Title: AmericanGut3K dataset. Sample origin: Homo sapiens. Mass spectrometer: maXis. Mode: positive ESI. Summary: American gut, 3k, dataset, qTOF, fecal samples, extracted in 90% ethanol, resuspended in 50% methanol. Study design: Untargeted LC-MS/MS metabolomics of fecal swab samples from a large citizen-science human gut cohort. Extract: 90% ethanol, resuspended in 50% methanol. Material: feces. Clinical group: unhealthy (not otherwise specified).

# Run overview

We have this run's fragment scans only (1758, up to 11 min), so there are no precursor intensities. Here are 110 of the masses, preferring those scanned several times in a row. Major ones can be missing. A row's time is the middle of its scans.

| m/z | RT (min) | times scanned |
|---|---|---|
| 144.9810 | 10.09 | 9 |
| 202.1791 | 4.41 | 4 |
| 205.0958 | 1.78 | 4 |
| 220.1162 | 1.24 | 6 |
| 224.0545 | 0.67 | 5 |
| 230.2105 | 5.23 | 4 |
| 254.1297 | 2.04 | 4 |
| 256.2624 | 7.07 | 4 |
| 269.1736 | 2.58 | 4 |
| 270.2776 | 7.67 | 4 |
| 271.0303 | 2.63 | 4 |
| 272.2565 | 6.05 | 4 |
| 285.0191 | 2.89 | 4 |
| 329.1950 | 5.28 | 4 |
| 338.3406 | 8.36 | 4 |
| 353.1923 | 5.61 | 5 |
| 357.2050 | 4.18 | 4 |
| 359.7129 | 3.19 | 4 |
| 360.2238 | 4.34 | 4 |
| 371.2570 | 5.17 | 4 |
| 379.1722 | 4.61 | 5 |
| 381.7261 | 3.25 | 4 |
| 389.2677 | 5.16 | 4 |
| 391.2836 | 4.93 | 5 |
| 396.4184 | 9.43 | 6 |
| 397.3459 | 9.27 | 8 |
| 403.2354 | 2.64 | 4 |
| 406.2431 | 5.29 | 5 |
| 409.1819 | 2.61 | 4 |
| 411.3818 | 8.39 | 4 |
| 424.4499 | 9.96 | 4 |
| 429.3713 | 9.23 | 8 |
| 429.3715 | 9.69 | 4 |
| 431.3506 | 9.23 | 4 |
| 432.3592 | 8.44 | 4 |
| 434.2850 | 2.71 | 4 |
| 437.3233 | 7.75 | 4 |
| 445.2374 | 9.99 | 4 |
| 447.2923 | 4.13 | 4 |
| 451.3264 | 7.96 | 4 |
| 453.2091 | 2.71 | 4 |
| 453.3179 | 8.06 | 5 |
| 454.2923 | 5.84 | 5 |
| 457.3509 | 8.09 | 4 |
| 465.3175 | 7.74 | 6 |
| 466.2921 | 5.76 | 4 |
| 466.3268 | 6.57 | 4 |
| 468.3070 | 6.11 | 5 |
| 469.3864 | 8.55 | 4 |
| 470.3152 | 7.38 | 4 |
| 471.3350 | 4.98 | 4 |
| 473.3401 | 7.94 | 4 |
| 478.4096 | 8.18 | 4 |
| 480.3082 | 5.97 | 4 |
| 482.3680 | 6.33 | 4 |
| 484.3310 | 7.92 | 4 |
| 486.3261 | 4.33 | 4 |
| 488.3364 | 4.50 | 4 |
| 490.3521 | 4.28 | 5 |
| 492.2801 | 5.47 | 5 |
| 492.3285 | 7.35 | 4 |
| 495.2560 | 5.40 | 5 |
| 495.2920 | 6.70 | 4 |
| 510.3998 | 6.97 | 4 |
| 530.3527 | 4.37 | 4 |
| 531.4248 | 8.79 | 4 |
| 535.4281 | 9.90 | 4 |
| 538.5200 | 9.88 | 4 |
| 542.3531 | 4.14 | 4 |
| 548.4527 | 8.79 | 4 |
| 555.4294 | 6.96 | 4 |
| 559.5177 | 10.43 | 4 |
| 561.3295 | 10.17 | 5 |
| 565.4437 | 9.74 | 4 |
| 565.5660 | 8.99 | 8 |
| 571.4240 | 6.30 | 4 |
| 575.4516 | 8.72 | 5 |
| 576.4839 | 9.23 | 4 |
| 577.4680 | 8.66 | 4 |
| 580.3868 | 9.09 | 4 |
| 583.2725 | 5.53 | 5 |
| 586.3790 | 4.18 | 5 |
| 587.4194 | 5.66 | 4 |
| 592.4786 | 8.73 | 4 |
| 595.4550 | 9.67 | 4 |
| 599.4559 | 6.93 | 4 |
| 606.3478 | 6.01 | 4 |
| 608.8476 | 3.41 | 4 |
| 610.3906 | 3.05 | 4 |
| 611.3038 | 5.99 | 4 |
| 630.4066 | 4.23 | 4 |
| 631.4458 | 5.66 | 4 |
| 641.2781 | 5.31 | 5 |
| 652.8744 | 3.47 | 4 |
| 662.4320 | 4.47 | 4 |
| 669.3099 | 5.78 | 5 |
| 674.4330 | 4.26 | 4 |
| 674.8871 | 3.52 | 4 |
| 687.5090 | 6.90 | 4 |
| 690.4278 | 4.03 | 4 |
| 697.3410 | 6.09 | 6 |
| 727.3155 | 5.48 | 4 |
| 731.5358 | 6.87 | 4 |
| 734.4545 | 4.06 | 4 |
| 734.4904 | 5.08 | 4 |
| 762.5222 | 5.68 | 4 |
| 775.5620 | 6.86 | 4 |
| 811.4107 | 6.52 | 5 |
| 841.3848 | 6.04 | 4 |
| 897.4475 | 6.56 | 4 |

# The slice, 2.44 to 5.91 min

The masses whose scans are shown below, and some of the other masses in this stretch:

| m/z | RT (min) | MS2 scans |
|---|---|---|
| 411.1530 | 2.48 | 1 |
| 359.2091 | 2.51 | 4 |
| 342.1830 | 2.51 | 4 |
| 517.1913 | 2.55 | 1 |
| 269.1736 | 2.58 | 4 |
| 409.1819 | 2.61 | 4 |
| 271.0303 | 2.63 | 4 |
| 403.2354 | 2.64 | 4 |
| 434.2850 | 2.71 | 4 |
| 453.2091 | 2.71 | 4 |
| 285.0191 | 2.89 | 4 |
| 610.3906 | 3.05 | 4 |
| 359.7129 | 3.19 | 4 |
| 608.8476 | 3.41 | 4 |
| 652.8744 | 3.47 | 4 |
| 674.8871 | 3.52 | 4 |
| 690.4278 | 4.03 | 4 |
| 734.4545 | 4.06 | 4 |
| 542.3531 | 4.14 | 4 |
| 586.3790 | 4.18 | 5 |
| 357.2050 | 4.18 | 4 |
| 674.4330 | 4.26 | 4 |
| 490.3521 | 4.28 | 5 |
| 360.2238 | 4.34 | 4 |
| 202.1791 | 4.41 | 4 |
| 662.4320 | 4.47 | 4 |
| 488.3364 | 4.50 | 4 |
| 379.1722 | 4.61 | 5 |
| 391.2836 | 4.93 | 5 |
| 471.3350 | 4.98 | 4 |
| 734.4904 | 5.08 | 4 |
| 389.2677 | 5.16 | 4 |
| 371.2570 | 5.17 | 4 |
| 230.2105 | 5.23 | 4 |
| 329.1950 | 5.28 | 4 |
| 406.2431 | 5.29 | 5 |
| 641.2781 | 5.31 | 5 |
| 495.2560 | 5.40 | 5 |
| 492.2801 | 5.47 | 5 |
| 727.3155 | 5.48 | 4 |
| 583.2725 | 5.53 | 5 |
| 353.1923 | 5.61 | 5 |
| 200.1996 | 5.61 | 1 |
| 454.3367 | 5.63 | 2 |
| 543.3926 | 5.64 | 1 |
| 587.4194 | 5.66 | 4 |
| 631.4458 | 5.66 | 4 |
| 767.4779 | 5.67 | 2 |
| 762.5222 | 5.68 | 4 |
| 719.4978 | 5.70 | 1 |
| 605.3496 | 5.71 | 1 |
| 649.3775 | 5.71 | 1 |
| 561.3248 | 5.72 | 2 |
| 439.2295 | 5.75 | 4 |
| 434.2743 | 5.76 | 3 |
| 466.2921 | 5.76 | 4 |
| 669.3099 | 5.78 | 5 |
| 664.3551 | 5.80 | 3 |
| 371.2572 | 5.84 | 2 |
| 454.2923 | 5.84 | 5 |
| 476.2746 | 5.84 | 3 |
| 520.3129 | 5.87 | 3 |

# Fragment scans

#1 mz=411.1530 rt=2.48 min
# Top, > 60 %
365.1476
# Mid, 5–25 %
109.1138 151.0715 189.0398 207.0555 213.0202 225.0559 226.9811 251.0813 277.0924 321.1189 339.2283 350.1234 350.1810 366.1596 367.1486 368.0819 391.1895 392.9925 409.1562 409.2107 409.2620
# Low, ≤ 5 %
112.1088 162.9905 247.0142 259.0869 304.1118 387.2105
Mass differences fit CH2O2 to 365.1476. Formula candidates: C20H24N2NaO6+, score 0.12. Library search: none.

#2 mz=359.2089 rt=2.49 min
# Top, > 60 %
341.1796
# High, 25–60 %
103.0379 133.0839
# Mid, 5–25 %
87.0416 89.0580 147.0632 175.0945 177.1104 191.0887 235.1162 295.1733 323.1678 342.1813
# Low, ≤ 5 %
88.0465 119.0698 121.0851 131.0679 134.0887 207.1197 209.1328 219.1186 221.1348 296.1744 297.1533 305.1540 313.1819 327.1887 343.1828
Probably not a sample metabolite as such: magnesium adduct ion, MgC17H35O4S+. Confidence 0.81.

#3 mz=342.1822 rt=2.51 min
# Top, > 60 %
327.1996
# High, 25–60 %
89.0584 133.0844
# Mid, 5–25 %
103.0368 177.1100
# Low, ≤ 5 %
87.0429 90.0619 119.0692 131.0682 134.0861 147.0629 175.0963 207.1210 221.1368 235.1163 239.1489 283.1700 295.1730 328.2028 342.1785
Probably not a sample metabolite as such: magnesium adduct ion, MgC18H28N3S+. Confidence 0.64.

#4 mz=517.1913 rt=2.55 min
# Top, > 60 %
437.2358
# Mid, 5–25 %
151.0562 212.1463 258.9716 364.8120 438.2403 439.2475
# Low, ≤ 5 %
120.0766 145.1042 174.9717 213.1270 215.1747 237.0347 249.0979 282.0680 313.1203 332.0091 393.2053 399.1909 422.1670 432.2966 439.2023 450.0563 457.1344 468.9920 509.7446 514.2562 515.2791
Best ion formula, uncertain: C18H38NaO13S+. This ion alone may not settle the call. Confidence 0.53.
Annotated peaks:
  m/z 437.2358 C18H38NaO10+
  m/z 457.1344 C15H30NaO12S+

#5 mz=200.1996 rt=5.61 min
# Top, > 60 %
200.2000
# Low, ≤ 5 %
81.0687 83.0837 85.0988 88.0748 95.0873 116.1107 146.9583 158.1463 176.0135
Ion formula C12H26NO+; adduct and structure open. This scan alone may not settle the call.

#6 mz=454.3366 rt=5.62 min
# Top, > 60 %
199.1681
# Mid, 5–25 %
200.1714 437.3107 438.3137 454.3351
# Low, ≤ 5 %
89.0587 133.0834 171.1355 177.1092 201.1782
[M+NH4]+ of C22H44O8, probably CCCCCCCCCC(=O)OCCOCCOCCOCCOCCOCCO. Confidence 0.77. Class: Fatty Acyls.
Possible structures for C22H44O8 [M+NH4]+ (probability):
  CCCCCCCCCC(=O)OCCOCCOCCOCCOCCOCCO 77%
  something else 23%
Annotated peaks:
  m/z 199.1681 C12H23O2+ (*CCOC(=O)CCCCCCCCC)
  m/z 437.3107 C22H45O8+
  m/z 454.3351 C22H48NO8+ (precursor)

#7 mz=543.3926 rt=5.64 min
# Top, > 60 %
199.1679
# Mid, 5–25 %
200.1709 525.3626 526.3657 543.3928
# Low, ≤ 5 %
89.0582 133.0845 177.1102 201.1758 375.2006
Formula candidates: C31H51N4O4+, score 0.10. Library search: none.

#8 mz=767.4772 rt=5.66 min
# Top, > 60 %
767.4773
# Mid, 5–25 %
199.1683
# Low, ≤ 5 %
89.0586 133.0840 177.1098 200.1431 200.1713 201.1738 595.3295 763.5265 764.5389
[M+Na]+ of C36H72O15; best candidate, uncertain: CCCCCCCCCC(=O)OCCOCCOCCOCCOCCOCCOCCOCCOCCOCCOCCOCCOCCO. Confidence 0.59.
Possible structures for C36H72O15 [M+Na]+ (probability):
  CCCCCCCCCC(=O)OCCOCCOCCOCCOCCOCCOCCOCCOCCOCCOCCOCCOCCO 59%
  something else 41%
Annotated peaks:
  m/z 89.0586 C4H9O2+
  m/z 199.1683 C12H23O2+
  m/z 595.3295 C26H52NaO13+
  m/z 767.4773 C36H72NaO15+ (precursor)

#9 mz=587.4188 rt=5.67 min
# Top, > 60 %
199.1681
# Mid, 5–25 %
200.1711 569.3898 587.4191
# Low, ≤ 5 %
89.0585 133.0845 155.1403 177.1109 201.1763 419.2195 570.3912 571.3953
Formula candidates: C33H55N4O5+, score 0.11. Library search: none.

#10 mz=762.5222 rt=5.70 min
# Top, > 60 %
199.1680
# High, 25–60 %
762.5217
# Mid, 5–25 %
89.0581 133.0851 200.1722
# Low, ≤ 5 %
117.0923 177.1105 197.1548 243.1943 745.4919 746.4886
Appears at about the same time as scan 8, and together they fit one molecule, C36H72O15, as [M+Na]+ there and [M+NH4]+ here. [M+NH4]+ of C36H72O15, probably CCCCCCCCCC(=O)OCCOCCOCCOCCOCCOCCOCCOCCOCCOCCOCCOCCOCCO. Confidence 0.73.
Possible structures for C36H72O15 [M+NH4]+ (probability):
  CCCCCCCCCC(=O)OCCOCCOCCOCCOCCOCCOCCOCCOCCOCCOCCOCCOCCO 73%
  something else 27%
Annotated peaks:
  m/z 133.0851 C6H13O3+ (*CCOCCOCCO)
  m/z 199.1680 C12H23O2+ (*CCOC(=O)CCCCCCCCC)
  m/z 762.5217 C36H76NO15+ (precursor)

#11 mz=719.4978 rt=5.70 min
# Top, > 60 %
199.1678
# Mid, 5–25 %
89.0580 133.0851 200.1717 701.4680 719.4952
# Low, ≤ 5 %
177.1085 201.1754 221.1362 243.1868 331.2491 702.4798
[M+NH4]+ of C34H68O14; best candidate, uncertain: CCCCCCCCCC(=O)OCCOCCOCCOCCOCCOCCOCCOCCOCCOCCOCCOCCO. Confidence 0.51. Class: Fatty Acyls. The selected precursor is its M+1 isotope peak.

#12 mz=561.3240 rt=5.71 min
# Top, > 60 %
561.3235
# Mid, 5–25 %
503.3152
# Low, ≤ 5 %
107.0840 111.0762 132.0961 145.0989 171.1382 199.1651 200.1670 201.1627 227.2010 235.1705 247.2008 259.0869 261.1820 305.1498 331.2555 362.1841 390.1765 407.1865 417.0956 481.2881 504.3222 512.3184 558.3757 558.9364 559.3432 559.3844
Ion formula C26H50NaO11+; adduct and structure open. This scan alone may not settle the call.

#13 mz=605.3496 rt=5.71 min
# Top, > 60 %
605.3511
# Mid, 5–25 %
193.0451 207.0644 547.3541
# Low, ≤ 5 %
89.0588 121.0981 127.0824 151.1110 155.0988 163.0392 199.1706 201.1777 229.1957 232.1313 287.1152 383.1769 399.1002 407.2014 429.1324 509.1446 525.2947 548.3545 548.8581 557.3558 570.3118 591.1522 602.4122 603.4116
Ion formula C28H54NaO12+; adduct and structure open. This scan alone may not settle the call.

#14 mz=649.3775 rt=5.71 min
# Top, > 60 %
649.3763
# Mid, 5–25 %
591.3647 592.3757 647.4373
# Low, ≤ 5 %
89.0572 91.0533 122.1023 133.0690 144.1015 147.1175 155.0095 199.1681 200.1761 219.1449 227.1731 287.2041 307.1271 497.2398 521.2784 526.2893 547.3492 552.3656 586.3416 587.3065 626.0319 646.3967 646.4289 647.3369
Best ion formula, uncertain: C32H57O13+. This scan alone may not settle the call.

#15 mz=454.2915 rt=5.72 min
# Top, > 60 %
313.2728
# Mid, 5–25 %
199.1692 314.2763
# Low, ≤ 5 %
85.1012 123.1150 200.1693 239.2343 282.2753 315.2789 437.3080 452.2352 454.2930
Fragments are those of a lysophosphatidylethanolamine. Mass fits LPE 16:0, C21H44NO7P, as [M+H]+.
Annotated peaks:
  m/z 199.1692 C12H23O2+
  m/z 313.2728 C19H37O3+
  m/z 454.2930 C21H45NO7P+ (precursor)

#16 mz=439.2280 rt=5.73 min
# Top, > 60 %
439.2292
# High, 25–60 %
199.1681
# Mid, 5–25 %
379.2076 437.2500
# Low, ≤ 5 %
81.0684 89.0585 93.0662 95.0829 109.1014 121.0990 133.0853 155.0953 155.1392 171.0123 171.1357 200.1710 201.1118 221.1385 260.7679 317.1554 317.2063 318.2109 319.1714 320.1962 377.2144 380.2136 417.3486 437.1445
Ion formula C21H36NaO8+; adduct and structure open. This scan alone may not settle the call. Confidence 0.91.
Annotated peaks:
  m/z 89.0585 C4H9O2+
  m/z 109.1014 C8H13+
  m/z 133.0853 C6H13O3+
  m/z 199.1681 C12H23O2+
  m/z 201.1118 C10H17O4+
  m/z 221.1385 C10H21O5+
  m/z 317.1554 C13H26NaO7+
  m/z 317.2063 C18H30NaO3+
  m/z 319.1714 C13H28NaO7+
  m/z 379.2076 C19H32NaO6+
  m/z 439.2292 C21H36NaO8+ (precursor)

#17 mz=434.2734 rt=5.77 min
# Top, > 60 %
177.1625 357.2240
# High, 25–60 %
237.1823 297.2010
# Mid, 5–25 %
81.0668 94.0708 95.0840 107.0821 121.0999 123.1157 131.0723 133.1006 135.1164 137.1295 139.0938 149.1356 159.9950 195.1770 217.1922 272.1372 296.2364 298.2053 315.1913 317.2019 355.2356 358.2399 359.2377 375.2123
Ion formula C21H40NO8+; adduct and structure open. This scan alone may not settle the call.

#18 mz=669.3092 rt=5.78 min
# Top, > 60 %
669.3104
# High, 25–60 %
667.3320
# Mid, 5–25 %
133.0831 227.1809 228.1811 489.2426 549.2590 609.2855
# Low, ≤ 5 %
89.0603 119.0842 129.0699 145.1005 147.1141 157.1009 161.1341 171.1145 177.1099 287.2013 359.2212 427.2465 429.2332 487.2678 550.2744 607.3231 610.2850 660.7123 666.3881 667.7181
Best ion formula, uncertain: C31H50NaO14+. This scan alone may not settle the call.

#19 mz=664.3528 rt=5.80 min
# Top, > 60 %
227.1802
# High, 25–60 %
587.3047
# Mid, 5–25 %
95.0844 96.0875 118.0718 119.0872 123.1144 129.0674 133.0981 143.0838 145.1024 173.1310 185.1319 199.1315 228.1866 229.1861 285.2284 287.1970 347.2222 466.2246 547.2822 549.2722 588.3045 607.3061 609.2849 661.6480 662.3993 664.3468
Best ion formula, uncertain: C31H54NO14+. This ion alone may not settle the call. Confidence 0.77.
Annotated peaks:
  m/z 95.0844 C7H11+
  m/z 173.1310 C13H17+
  m/z 185.1319 C14H17+
  m/z 199.1315 C11H19O3+
  m/z 227.1802 C17H23+
  m/z 347.2222 C21H31O4+
  m/z 466.2246 C20H36NO11+
  m/z 587.3047 C29H47O12+
  m/z 664.3468 C31H54NO14+ (precursor)

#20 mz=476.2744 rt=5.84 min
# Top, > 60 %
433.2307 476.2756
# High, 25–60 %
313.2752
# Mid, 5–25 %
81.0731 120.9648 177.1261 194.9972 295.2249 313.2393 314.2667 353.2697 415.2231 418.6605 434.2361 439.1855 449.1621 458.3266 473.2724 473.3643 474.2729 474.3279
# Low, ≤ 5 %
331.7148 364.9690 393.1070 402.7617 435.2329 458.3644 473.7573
Appears at about the same time as scan 15, and together they fit one molecule, C21H44NO7P, as [M+H]+ there and [M+Na]+ here. A weak lead: LPE 16:0, C21H44NO7P, [M+Na]+. Confidence 0.52.
Annotated peaks:
  m/z 177.1261 C12H17O+
  m/z 314.2667 C18H36NO3+
  m/z 415.2231 C19H37NaO6P+
  m/z 433.2307 C19H39NaO7P+
  m/z 476.2756 C21H44NNaO7P+ (precursor)

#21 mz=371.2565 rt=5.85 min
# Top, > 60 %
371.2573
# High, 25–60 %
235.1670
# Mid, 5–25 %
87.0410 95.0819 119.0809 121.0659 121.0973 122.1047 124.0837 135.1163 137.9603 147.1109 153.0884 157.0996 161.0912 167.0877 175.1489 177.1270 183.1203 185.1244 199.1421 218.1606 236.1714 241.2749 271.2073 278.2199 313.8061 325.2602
Ion formula C24H35O3+; adduct and structure open. This scan alone may not settle the call.

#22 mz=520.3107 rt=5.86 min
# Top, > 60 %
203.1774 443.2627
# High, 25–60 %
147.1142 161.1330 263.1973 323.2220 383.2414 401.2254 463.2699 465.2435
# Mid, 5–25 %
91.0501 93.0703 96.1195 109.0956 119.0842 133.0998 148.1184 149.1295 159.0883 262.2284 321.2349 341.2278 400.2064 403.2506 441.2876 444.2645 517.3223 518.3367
Ion formula C25H46NO10+; adduct and structure open. This scan alone may not settle the call.

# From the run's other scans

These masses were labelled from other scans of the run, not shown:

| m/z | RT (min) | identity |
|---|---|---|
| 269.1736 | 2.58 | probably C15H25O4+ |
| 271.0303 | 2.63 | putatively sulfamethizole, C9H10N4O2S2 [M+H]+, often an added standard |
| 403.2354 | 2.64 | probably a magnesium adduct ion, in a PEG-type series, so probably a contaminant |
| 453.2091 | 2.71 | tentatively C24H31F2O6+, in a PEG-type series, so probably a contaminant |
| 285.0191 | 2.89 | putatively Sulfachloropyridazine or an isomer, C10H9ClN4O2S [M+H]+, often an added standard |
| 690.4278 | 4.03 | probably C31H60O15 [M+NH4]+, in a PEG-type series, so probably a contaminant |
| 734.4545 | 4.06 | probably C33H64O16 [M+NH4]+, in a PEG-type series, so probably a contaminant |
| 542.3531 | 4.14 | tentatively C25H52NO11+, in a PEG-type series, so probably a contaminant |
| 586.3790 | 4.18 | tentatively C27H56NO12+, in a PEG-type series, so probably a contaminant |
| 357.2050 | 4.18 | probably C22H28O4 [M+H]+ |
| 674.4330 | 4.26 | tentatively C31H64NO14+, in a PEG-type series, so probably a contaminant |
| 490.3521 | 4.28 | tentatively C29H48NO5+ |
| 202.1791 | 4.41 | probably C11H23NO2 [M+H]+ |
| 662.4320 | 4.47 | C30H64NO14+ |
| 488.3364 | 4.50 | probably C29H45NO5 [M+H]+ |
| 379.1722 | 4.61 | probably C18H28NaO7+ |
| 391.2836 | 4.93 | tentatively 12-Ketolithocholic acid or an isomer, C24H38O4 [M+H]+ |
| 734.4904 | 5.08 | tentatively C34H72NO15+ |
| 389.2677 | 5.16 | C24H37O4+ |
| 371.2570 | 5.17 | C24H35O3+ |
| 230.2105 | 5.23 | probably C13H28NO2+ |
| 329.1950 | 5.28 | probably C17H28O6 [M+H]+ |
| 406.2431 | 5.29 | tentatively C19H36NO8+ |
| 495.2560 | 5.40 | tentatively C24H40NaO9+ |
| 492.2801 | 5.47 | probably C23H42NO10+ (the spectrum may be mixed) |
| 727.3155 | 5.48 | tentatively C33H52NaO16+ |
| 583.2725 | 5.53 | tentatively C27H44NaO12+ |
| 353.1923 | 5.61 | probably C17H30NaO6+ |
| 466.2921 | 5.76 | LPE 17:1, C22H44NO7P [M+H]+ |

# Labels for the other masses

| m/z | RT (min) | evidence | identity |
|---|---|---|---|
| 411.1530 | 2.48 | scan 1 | no label |
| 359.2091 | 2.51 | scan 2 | probably a magnesium adduct ion, in a PEG-type series, so probably a contaminant |
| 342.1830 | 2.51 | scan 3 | probably a magnesium adduct ion, in a PEG-type series, so probably a contaminant |
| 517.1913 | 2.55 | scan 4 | tentatively C18H38NaO13S+ |
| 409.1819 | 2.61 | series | probably a PEG-type polymer or detergent, one of a series 44.026 Da apart in neutral mass |
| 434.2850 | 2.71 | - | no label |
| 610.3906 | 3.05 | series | probably a PEG-type polymer or detergent, one of a series 44.026 Da apart in neutral mass |
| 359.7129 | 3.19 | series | probably a PEG-type polymer or detergent, one of a series 44.026 Da apart in neutral mass |
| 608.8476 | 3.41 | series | probably a PEG-type polymer or detergent, one of a series 44.026 Da apart in neutral mass |
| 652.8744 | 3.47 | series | probably a PEG-type polymer or detergent, one of a series 44.026 Da apart in neutral mass |
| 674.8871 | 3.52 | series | probably a PEG-type polymer or detergent, one of a series 44.026 Da apart in neutral mass |
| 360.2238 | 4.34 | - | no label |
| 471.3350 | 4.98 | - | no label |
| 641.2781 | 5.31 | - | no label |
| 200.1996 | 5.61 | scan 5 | probably C12H26NO+ |
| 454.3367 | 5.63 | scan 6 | likely CCCCCCCCCC(=O)OCCOCCOCCOCCOCCOCCO, C22H44O8 [M+NH4]+, usually a lab contaminant |
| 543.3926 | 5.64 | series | probably a PEG-type polymer or detergent, one of a series 44.026 Da apart in neutral mass |
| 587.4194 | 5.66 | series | probably a PEG-type polymer or detergent, one of a series 44.026 Da apart in neutral mass |
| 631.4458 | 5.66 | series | probably a PEG-type polymer or detergent, one of a series 44.026 Da apart in neutral mass |
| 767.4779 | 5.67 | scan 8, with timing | probably [M+Na]+ of the molecule that gives 762.5222 (C36H72O15), usually a lab contaminant |
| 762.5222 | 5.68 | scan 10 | likely CCCCCCCCCC(=O)OCCOCCOCCOCCOCCOCCOCCOCCOCCOCCOCCOCCOCCO, C36H72O15 [M+NH4]+, usually a lab contaminant |
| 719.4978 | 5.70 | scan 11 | perhaps an isotope peak of C34H72NO14+, in a PEG-type series, so probably a contaminant |
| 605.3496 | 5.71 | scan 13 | probably C28H54NaO12+, in a PEG-type series, so probably a contaminant |
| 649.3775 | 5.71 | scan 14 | tentatively C32H57O13+, in a PEG-type series, so probably a contaminant |
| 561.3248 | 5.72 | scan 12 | probably C26H50NaO11+, in a PEG-type series, so probably a contaminant |
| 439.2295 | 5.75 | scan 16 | probably C21H36NaO8+ |
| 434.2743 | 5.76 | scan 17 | probably C21H40NO8+ |
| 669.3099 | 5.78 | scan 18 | tentatively C31H50NaO14+ |
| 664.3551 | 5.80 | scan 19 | tentatively C31H54NO14+ |
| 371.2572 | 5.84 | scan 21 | probably C24H35O3+ |
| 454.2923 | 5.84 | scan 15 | LPE 16:0, C21H44NO7P [M+H]+ |
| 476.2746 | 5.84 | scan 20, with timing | probably [M+Na]+ of the molecule that gives 454.2923 (LPE 16:0) |
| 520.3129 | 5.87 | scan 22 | probably C25H46NO10+ |

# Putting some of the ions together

- At 5.68 min, 2 masses probably come from one molecule, likely CCCCCCCCCC(=O)OCCOCCOCCOCCOCCOCCOCCOCCOCCOCCOCCOCCOCCO (C36H72O15), usually a lab contaminant: 762.5222 [M+NH4]+ and 767.4779 [M+Na]+.
- At 5.84 min, 2 masses probably come from one molecule, LPE 16:0 (C21H44NO7P): 454.2923 [M+H]+ and 476.2746 [M+Na]+.